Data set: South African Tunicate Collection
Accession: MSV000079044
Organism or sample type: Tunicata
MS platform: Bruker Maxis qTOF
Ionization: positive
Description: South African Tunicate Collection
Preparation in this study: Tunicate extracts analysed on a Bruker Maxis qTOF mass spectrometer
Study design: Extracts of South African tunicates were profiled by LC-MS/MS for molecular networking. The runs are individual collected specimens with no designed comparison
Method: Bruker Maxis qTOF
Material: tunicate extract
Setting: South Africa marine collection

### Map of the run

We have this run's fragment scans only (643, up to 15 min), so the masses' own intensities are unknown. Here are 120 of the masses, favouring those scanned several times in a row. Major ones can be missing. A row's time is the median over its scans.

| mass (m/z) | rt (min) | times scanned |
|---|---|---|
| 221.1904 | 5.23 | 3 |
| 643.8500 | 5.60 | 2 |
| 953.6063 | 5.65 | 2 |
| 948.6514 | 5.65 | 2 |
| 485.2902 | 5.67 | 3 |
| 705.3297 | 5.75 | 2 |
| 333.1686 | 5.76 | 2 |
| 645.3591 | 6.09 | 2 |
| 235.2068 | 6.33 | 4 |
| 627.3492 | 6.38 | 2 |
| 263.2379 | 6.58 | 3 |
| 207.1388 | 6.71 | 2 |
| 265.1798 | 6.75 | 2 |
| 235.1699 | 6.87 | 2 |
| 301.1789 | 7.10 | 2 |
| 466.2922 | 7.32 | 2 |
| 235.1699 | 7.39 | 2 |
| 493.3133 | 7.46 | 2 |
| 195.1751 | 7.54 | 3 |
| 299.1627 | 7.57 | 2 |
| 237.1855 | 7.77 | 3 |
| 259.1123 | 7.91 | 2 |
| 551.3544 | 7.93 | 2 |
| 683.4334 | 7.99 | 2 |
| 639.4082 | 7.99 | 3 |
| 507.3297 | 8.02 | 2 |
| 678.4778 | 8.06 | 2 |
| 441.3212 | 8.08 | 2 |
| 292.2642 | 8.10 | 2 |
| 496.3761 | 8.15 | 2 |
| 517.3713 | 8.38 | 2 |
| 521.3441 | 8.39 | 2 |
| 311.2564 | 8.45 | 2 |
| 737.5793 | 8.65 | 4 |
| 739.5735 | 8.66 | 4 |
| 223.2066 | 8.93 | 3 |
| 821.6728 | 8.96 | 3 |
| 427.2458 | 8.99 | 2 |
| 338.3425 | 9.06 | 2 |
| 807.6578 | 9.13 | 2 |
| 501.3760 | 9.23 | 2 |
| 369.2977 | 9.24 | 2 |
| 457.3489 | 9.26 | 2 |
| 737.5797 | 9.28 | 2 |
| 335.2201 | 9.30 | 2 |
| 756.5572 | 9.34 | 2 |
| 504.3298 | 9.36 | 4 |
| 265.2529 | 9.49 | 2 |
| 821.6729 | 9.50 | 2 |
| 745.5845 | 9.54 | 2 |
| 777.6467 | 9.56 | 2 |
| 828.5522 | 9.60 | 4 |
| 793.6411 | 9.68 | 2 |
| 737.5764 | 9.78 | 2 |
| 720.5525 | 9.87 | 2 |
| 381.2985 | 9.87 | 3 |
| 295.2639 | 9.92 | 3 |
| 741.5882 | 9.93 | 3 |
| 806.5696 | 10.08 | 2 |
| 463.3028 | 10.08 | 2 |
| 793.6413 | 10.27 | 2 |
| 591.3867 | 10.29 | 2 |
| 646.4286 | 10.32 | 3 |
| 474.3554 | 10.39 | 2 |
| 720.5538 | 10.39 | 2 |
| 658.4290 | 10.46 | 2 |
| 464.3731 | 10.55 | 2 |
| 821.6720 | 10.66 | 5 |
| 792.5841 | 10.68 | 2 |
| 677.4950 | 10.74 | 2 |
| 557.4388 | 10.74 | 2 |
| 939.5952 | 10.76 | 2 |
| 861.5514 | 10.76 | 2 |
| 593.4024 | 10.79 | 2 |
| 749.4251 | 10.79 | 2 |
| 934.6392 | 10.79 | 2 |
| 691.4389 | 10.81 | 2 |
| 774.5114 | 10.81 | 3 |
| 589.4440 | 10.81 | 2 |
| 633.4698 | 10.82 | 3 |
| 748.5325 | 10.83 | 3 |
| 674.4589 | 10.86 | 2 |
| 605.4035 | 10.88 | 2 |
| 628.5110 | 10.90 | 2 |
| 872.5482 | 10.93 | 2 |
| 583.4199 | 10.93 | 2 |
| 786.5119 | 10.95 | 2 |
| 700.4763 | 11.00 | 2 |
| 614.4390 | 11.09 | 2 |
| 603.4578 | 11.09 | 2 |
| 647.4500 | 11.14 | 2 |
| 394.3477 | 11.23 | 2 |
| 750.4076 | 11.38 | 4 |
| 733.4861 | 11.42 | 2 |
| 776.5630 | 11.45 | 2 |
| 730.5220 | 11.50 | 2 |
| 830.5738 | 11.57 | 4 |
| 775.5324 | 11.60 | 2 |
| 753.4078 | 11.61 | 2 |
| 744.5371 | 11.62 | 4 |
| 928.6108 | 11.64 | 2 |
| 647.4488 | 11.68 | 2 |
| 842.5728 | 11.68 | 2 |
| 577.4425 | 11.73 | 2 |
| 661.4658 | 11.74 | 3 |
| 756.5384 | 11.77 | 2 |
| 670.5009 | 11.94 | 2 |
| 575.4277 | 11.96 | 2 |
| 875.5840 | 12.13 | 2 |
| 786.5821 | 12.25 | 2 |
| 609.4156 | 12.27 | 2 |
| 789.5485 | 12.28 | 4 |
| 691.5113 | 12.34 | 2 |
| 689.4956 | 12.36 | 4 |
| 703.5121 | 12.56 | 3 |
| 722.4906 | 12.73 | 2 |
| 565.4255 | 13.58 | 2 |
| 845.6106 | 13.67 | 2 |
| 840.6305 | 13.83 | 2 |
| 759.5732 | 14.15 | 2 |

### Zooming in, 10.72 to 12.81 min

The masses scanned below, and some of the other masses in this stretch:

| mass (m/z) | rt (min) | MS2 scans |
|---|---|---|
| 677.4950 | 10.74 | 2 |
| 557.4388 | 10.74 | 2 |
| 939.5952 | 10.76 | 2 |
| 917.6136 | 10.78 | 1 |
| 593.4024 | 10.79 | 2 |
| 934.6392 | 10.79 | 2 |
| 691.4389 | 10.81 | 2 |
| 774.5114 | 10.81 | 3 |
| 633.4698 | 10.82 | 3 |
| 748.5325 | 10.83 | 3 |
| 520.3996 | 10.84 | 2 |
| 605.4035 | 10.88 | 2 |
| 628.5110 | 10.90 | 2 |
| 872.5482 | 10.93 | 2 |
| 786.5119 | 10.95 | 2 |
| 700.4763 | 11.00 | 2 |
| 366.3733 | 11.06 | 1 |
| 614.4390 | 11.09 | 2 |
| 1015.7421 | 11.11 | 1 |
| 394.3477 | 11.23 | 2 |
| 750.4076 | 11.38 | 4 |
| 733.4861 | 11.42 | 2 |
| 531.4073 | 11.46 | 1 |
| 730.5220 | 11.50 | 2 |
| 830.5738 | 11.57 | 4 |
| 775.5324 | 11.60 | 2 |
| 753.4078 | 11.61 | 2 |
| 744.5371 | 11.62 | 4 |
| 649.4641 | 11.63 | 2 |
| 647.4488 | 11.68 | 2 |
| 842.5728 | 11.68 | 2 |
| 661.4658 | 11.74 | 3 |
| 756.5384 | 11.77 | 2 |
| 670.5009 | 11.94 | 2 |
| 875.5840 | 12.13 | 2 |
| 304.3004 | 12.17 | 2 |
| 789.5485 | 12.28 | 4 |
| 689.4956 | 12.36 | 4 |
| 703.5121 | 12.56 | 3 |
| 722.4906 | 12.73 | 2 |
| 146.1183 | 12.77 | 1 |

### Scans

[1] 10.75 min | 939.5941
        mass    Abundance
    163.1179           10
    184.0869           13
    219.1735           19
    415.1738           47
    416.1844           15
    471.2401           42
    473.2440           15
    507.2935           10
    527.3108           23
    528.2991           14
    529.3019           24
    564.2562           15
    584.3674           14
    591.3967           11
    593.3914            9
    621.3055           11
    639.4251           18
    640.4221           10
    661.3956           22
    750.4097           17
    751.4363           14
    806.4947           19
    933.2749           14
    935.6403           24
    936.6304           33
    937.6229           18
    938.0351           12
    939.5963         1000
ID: [M+Na]+ of C56H84O10; a weak lead is CC(C)(C)c1cc(CCC(=O)OCC(CO)(COC(=O)CCc2cc(C(C)(C)C)c(O)c(C(C)(C)C)c2)COC(=O)CCc2cc(C(C)(C)C)c(O)c(C(C)(C)C)c2)cc(C(C)(C)C)c1O or something close to it. A better scan would help confirm this.
Peak formulas, by exact mass:
m/z 939.5963 precursor
m/z 751.4363 C42H64NaO10+ (C14H20 lost)
m/z 527.3108 C33H44NaO4+
m/z 473.2440 C32H34NaO2+
Ranked candidates for C56H84O10 [M+Na]+:
CC(C)(C)c1cc(CCC(=O)OCC(CO)(COC(=O)CCc2cc(C(C)(C)C)c(O)c(C(C)(C)C)c2)COC(=O)CCc2cc(C(C)(C)C)c(O)c(C(C)(C)C)c2)cc(C(C)(C)C)c1O (31%)
COCC(COC(=O)CCc1cc(C(C)C)c(O)c(C(C)(C)C)c1)(COC(=O)CCc1cc(C(C)(C)C)c(O)c(C(C)(C)C)c1)COC(=O)CCc1cc(C(C)(C)C)c(O)c(C(C)(C)C)c1 (5%)
something else (64%)

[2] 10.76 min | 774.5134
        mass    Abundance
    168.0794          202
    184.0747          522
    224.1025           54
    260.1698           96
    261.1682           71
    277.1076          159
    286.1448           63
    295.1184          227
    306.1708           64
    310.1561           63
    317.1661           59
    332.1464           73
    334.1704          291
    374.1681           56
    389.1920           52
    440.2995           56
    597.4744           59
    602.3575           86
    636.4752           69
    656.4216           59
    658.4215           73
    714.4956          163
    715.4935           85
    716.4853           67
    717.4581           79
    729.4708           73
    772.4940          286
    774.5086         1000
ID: Ion formula probably C44H73NO8P+. A better scan would help confirm this.
Peak formulas, by exact mass:
m/z 774.5086 precursor
m/z 658.4215 C38H61NO6P+ (C6H12O2 lost)
m/z 636.4752 C37H67NO5P+ (C7H6O3 lost)
m/z 602.3575 C34H53NO6P+ (C10H20O2 lost)
m/z 389.1920 C29H25O+
m/z 310.1561 C16H25NO3P+
m/z 306.1708 C17H24NO4+
m/z 286.1448 C17H20NO3+
m/z 277.1076 C15H17O5+
m/z 261.1682 C13H25O5+
m/z 168.0794 C5H15NO3P+

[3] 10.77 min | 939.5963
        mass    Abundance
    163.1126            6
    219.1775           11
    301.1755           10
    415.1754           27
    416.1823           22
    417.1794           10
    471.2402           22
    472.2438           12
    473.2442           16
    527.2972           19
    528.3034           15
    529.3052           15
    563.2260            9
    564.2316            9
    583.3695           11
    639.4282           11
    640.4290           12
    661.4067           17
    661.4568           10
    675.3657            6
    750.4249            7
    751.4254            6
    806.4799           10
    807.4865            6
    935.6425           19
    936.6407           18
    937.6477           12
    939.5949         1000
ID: [M+Na]+ of C56H84O10; a weak lead is CC(C)(C)c1cc(CCC(=O)OCC(CO)(COC(=O)CCc2cc(C(C)(C)C)c(O)c(C(C)(C)C)c2)COC(=O)CCc2cc(C(C)(C)C)c(O)c(C(C)(C)C)c2)cc(C(C)(C)C)c1O or something close to it.
Peak formulas, by exact mass:
m/z 939.5949 precursor
m/z 807.4865 C49H68NaO8+ (C7H16O2 lost)
m/z 751.4254 C45H60NaO8+ (C11H24O2 lost)
m/z 661.4568 C44H62NaO3+
m/z 473.2442 C32H34NaO2+
m/z 417.1794 C19H29O10+
m/z 301.1755 C17H26NaO3+
m/z 163.1126 C11H15O+
Ranked candidates for C56H84O10 [M+Na]+:
CC(C)(C)c1cc(CCC(=O)OCC(CO)(COC(=O)CCc2cc(C(C)(C)C)c(O)c(C(C)(C)C)c2)COC(=O)CCc2cc(C(C)(C)C)c(O)c(C(C)(C)C)c2)cc(C(C)(C)C)c1O (38%)
COCC(COC(=O)CCc1cc(C(C)C)c(O)c(C(C)(C)C)c1)(COC(=O)CCc1cc(C(C)(C)C)c(O)c(C(C)(C)C)c1)COC(=O)CCc1cc(C(C)(C)C)c(O)c(C(C)(C)C)c1 (5%)
something else (57%)

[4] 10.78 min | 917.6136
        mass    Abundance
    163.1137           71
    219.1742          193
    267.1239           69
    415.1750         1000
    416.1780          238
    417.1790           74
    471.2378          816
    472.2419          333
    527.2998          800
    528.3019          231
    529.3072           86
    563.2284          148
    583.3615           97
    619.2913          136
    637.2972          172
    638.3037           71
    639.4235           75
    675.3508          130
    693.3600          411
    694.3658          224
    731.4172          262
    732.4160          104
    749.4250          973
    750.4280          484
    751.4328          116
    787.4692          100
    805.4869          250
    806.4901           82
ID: Comes out with scan 1, and together they fit one molecule, C56H84O10, as [M+Na]+ there and [M+H]+ here. Tentatively CC(C)(C)c1cc(CCC(=O)OCC(CO)(COC(=O)CCc2cc(C(C)(C)C)c(O)c(C(C)(C)C)c2)COC(=O)CCc2cc(C(C)(C)C)c(O)c(C(C)(C)C)c2)cc(C(C)(C)C)c1O (C56H84O10, [M+H]+).
Peak formulas, by exact mass:
m/z 805.4869 C48H69O10+ (C8H16 lost)
m/z 749.4250 C44H61O10+ (C12H24 lost)
m/z 731.4172 C44H59O9+ (C12H26O lost)
m/z 693.3600 C40H53O10+
m/z 675.3508 C40H51O9+
m/z 639.4235 C39H59O7+
m/z 637.2972 C36H45O10+
m/z 619.2913 C36H43O9+
m/z 583.3615 C35H51O7+
m/z 563.2284 C32H35O9+
m/z 527.2998 C31H43O7+
m/z 471.2378 C27H35O7+
m/z 415.1750 C23H27O7+
m/z 267.1239 C14H19O5+
m/z 219.1742 C15H23O+
Ranked candidates for C56H84O10 [M+H]+:
CC(C)(C)c1cc(CCC(=O)OCC(CO)(COC(=O)CCc2cc(C(C)(C)C)c(O)c(C(C)(C)C)c2)COC(=O)CCc2cc(C(C)(C)C)c(O)c(C(C)(C)C)c2)cc(C(C)(C)C)c1O (66%)
something else (34%)

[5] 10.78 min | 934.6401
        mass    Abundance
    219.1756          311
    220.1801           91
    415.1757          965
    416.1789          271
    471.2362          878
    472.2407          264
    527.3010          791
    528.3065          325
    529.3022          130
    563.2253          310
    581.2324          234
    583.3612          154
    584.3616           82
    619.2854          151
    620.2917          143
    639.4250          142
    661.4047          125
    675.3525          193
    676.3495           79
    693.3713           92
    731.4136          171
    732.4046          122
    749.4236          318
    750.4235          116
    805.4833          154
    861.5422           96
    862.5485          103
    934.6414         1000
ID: Comes out with scan 1, and the two masses fit one molecule, C56H84O10, as [M+Na]+ there and [M+NH4]+ here. [M+NH4]+ of C56H84O10; a weak lead is CC(C)(C)c1cc(CCC(=O)OCC(CO)(COC(=O)CCc2cc(C(C)(C)C)c(O)c(C(C)(C)C)c2)COC(=O)CCc2cc(C(C)(C)C)c(O)c(C(C)(C)C)c2)cc(C(C)(C)C)c1O or something close to it. This ion alone may not settle the call.
Peak formulas, by exact mass:
m/z 934.6414 precursor
m/z 862.5485 C51H76NO10+ (C5H12 lost)
m/z 750.4235 C43H60NO10+ (C13H28 lost)
m/z 749.4236 C44H61O10+ (C12H27N lost)
m/z 639.4250 C39H59O7+
m/z 584.3616 C34H50NO7+
m/z 583.3612 C35H51O7+
m/z 529.3022 C27H45O10+
m/z 527.3010 C31H43O7+
m/z 415.1757 C23H27O7+
m/z 219.1756 C15H23O+

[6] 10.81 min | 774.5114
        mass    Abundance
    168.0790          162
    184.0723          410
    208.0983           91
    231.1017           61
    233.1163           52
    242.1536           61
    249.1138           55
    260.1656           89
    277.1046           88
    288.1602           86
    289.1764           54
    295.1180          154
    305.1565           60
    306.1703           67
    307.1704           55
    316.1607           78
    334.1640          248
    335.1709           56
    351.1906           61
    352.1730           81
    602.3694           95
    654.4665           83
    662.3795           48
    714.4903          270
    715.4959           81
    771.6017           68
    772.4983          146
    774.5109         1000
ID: Ion formula probably C44H73NO8P+. A better scan would help confirm this.
Peak formulas, by exact mass:
m/z 774.5109 precursor
m/z 714.4903 C42H69NO6P+ (C2H4O2 lost)
m/z 662.3795 C36H57NO8P+ (C8H16 lost)
m/z 654.4665 C40H65NO4P+ (C4H8O4 lost)
m/z 352.1730 C25H22NO+
m/z 307.1704 C21H23O2+
m/z 306.1703 C17H24NO4+
m/z 305.1565 C21H21O2+
m/z 288.1602 C17H22NO3+
m/z 277.1046 C8H22O8P+
m/z 260.1656 C16H22NO2+
m/z 249.1138 C14H17O4+
m/z 233.1163 C14H17O3+
m/z 231.1017 C14H15O3+
m/z 208.0983 C11H14NO3+
m/z 184.0723 C5H15NO4P+
m/z 168.0790 C5H15NO3P+

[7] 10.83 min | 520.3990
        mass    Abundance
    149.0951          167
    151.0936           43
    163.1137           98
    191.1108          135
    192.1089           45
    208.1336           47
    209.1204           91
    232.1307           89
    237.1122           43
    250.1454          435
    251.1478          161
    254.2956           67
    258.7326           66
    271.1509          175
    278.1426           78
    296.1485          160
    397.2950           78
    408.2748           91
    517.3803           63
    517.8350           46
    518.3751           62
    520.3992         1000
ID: Ion formula probably C31H54NO5+. A better scan would help confirm this.
Peak formulas, by exact mass:
m/z 520.3992 precursor
m/z 408.2748 C23H38NO5+ (C8H16 lost)
m/z 397.2950 C23H41O5+ (C8H13N lost)
m/z 296.1485 C15H22NO5+
m/z 271.1509 C21H19+
m/z 250.1454 C14H20NO3+
m/z 237.1122 C13H17O4+
m/z 208.1336 C12H18NO2+
m/z 149.0951 C10H13O+

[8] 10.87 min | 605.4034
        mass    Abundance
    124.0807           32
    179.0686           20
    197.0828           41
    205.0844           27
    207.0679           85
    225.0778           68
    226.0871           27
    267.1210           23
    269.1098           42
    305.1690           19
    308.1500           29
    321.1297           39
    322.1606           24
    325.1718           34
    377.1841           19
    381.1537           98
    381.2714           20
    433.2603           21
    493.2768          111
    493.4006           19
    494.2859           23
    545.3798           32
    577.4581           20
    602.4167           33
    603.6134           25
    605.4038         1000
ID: Ion C33H58NaO8+, likely [M+Na]+ of C33H58O8; structure open. A better scan would help confirm this.
Peak formulas, by exact mass:
m/z 605.4038 precursor
m/z 545.3798 C31H54NaO6+ (C2H4O2 lost)
m/z 493.4006 C32H54NaO2+ (CH4O6 lost)
m/z 493.2768 C25H42NaO8+ (C8H16 lost)
m/z 433.2603 C23H38NaO6+ (C10H20O2 lost)
m/z 381.1537 C17H26NaO8+
m/z 225.0778 C11H13O5+
m/z 205.0844 C10H14NaO3+
m/z 197.0828 C10H13O4+
m/z 179.0686 C8H12NaO3+

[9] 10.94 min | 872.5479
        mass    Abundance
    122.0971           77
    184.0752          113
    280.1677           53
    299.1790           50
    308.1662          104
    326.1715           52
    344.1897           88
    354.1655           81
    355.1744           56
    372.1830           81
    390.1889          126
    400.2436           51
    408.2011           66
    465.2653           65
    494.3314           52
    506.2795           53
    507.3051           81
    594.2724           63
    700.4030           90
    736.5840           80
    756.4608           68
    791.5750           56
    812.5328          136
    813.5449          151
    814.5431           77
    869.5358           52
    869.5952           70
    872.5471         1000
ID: Mass differences fit C2H4O2 to 812.5328. Low-mass fragments fit 122.0971 C8H12N+. No confident formula. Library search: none.

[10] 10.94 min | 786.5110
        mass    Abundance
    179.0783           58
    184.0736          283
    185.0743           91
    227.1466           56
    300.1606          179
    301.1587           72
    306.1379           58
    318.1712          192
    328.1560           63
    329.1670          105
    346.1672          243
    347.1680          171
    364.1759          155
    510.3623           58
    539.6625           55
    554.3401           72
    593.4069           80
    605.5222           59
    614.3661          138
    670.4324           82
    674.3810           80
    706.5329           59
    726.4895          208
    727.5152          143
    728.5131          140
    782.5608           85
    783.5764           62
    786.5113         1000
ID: The ion is best explained as C45H73NO8P+.
Peak formulas, by exact mass:
m/z 786.5113 precursor
m/z 726.4895 C43H69NO6P+ (C2H4O2 lost)
m/z 674.3810 C37H57NO8P+ (C8H16 lost)
m/z 554.3401 C33H49NO4P+
m/z 346.1672 C19H24NO5+
m/z 328.1560 C19H22NO4+
m/z 318.1712 C18H24NO4+
m/z 300.1606 C18H22NO3+
m/z 184.0736 C5H15NO4P+

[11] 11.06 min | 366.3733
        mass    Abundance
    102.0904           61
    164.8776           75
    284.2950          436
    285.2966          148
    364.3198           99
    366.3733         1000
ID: Ion formula C24H48NO+; adduct and structure open.
Peak formulas, by exact mass:
m/z 366.3733 precursor
m/z 284.2950 C18H38NO+ (C6H10 lost)
m/z 102.0904 C5H12NO+
Ranked candidates for C24H47NO [M+H]+:
N-cyclohexyloctadecanamide, CCCCCCCCCCCCCCCCCC(=O)NC1CCCCC1 (37%)
N-(3-ethylcyclobutyl)octadecanamide, CCCCCCCCCCCCCCCCCC(=O)NC1CC(CC)C1 (4%)
N-cyclohexyl-7-ethyl-2-pentylundecanamide, CCCCCC(CCCCC(CC)CCCC)C(=O)NC1CCCCC1 (4%)
something else (55%)

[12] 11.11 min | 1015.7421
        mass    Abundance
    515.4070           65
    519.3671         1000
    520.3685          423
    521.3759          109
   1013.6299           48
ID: Ion formula probably C58H104NaO12+.

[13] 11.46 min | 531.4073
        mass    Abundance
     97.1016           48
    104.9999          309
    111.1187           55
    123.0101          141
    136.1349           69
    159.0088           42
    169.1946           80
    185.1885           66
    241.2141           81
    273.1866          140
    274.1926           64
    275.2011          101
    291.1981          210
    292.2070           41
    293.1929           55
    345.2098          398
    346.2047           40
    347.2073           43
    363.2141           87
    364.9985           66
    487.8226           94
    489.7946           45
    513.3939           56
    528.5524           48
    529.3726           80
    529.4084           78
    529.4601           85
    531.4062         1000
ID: Ion C30H59O5S+, likely [M+H]+ of C30H58O5S; structure open. Likely class: Carboxylic acids and derivatives.
Peak formulas, by exact mass:
m/z 531.4062 precursor
m/z 345.2098 C18H33O4S+ (C12H26O lost)
m/z 275.2011 C18H27O2+
m/z 169.1946 C12H25+
m/z 123.0101 C3H7O3S+
m/z 104.9999 C3H5O2S+
m/z 97.1016 C7H13+
Ranked candidates for C30H58O5S [M+H]+:
Didodecyl 3,3'-sulphinylbispropionate, CCCCCCCCCCCCOC(=O)CC[S+]([O-])CCC(=O)OCCCCCCCCCCCC (15%)
CCCCCCCCCCCCOC(=O)CCSCCC(=O)OCCCCCCC(O)CCCCC (12%)
CCCCCCCCCCCCOC(=O)CCSCCC(=O)OCCCCCCCCCCCCO (in silico) (11%)
something else (62%)

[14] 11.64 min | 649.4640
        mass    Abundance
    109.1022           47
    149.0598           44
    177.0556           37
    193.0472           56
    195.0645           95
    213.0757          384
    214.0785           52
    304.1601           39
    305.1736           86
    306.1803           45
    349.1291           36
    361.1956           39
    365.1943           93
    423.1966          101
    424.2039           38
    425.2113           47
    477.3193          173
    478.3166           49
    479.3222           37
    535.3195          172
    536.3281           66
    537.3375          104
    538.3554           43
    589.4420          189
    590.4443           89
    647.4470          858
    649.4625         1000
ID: Mass differences fit C2H4O2 to 589.4420. Low-mass fragments fit 109.1022 C8H13+. No confident formula. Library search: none.

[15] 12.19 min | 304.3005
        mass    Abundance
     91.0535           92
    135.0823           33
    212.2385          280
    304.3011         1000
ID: Ion formula C21H38N+; adduct and structure open. Likely class: Benzene and substituted derivatives.
Peak formulas, by exact mass:
m/z 304.3011 precursor
m/z 212.2385 C14H30N+ (C7H8 lost)
m/z 91.0535 C7H7+

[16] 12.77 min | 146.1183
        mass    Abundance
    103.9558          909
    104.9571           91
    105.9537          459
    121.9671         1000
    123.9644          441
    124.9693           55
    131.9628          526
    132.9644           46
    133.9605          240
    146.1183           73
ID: Reads as inorganic or metal-containing ion.

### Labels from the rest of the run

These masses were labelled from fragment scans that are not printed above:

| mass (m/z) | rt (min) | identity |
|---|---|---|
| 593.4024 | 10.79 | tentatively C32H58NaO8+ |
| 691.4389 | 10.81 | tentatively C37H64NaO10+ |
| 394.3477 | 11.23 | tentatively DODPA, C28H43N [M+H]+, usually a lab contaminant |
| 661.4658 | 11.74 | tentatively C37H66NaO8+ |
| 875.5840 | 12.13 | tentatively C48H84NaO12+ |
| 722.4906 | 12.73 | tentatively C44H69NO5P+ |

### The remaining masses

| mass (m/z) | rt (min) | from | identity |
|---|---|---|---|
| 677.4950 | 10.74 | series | likely an ethoxylated polymer, in a series 44.026 Da apart in neutral mass |
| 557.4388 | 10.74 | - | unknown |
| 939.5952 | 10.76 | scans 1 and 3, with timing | probably [M+Na]+ of the molecule that gives 917.6136 (C56H84O10), usually a lab contaminant |
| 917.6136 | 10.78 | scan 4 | tentatively CC(C)(C)c1cc(CCC(=O)OCC(CO)(COC(=O)CCc2cc(C(C)(C)C)c(O)c(C(C)(C)C)c2)COC(=O)CCc2cc(C(C)(C)C)c(O)c(C(C)(C)C)c2)cc(C(C)(C)C)c1O, C56H84O10 [M+H]+, usually a lab contaminant |
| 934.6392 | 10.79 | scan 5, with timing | probably [M+NH4]+ of the molecule that gives 917.6136 (C56H84O10), usually a lab contaminant |
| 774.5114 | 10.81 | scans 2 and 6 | tentatively C44H73NO8P+ |
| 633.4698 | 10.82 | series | likely an ethoxylated polymer, in a series 44.026 Da apart in neutral mass |
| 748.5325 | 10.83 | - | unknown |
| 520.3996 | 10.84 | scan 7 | tentatively C31H54NO5+ |
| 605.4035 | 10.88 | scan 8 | probably C33H58O8 [M+Na]+ |
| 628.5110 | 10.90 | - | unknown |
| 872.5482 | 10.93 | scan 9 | unknown |
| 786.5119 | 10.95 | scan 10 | C45H73NO8P+ |
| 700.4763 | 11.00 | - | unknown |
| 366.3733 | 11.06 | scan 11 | C24H48NO+ |
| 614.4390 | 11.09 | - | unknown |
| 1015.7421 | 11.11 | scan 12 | tentatively C58H104NaO12+ |
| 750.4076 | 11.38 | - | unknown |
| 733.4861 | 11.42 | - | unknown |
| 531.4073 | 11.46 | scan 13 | probably C30H58O5S [M+H]+ |
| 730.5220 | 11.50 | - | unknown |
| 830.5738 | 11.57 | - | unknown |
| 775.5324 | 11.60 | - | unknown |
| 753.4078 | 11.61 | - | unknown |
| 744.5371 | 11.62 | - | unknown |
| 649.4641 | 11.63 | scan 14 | unknown |
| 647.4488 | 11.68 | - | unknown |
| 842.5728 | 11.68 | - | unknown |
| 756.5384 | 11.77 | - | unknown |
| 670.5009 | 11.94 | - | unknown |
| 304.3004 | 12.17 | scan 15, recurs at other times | C21H38N+ (perhaps background, or a peak's tail) |
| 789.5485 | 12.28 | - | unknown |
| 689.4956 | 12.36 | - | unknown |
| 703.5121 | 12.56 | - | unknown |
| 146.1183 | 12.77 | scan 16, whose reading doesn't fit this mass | unknown |

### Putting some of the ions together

- At 10.78 min, 3 masses probably come from one molecule, tentatively CC(C)(C)c1cc(CCC(=O)OCC(CO)(COC(=O)CCc2cc(C(C)(C)C)c(O)c(C(C)(C)C)c2)COC(=O)CCc2cc(C(C)(C)C)c(O)c(C(C)(C)C)c2)cc(C(C)(C)C)c1O (C56H84O10), usually a lab contaminant: 917.6136 [M+H]+, 939.5952 [M+Na]+ and 934.6392 [M+NH4]+.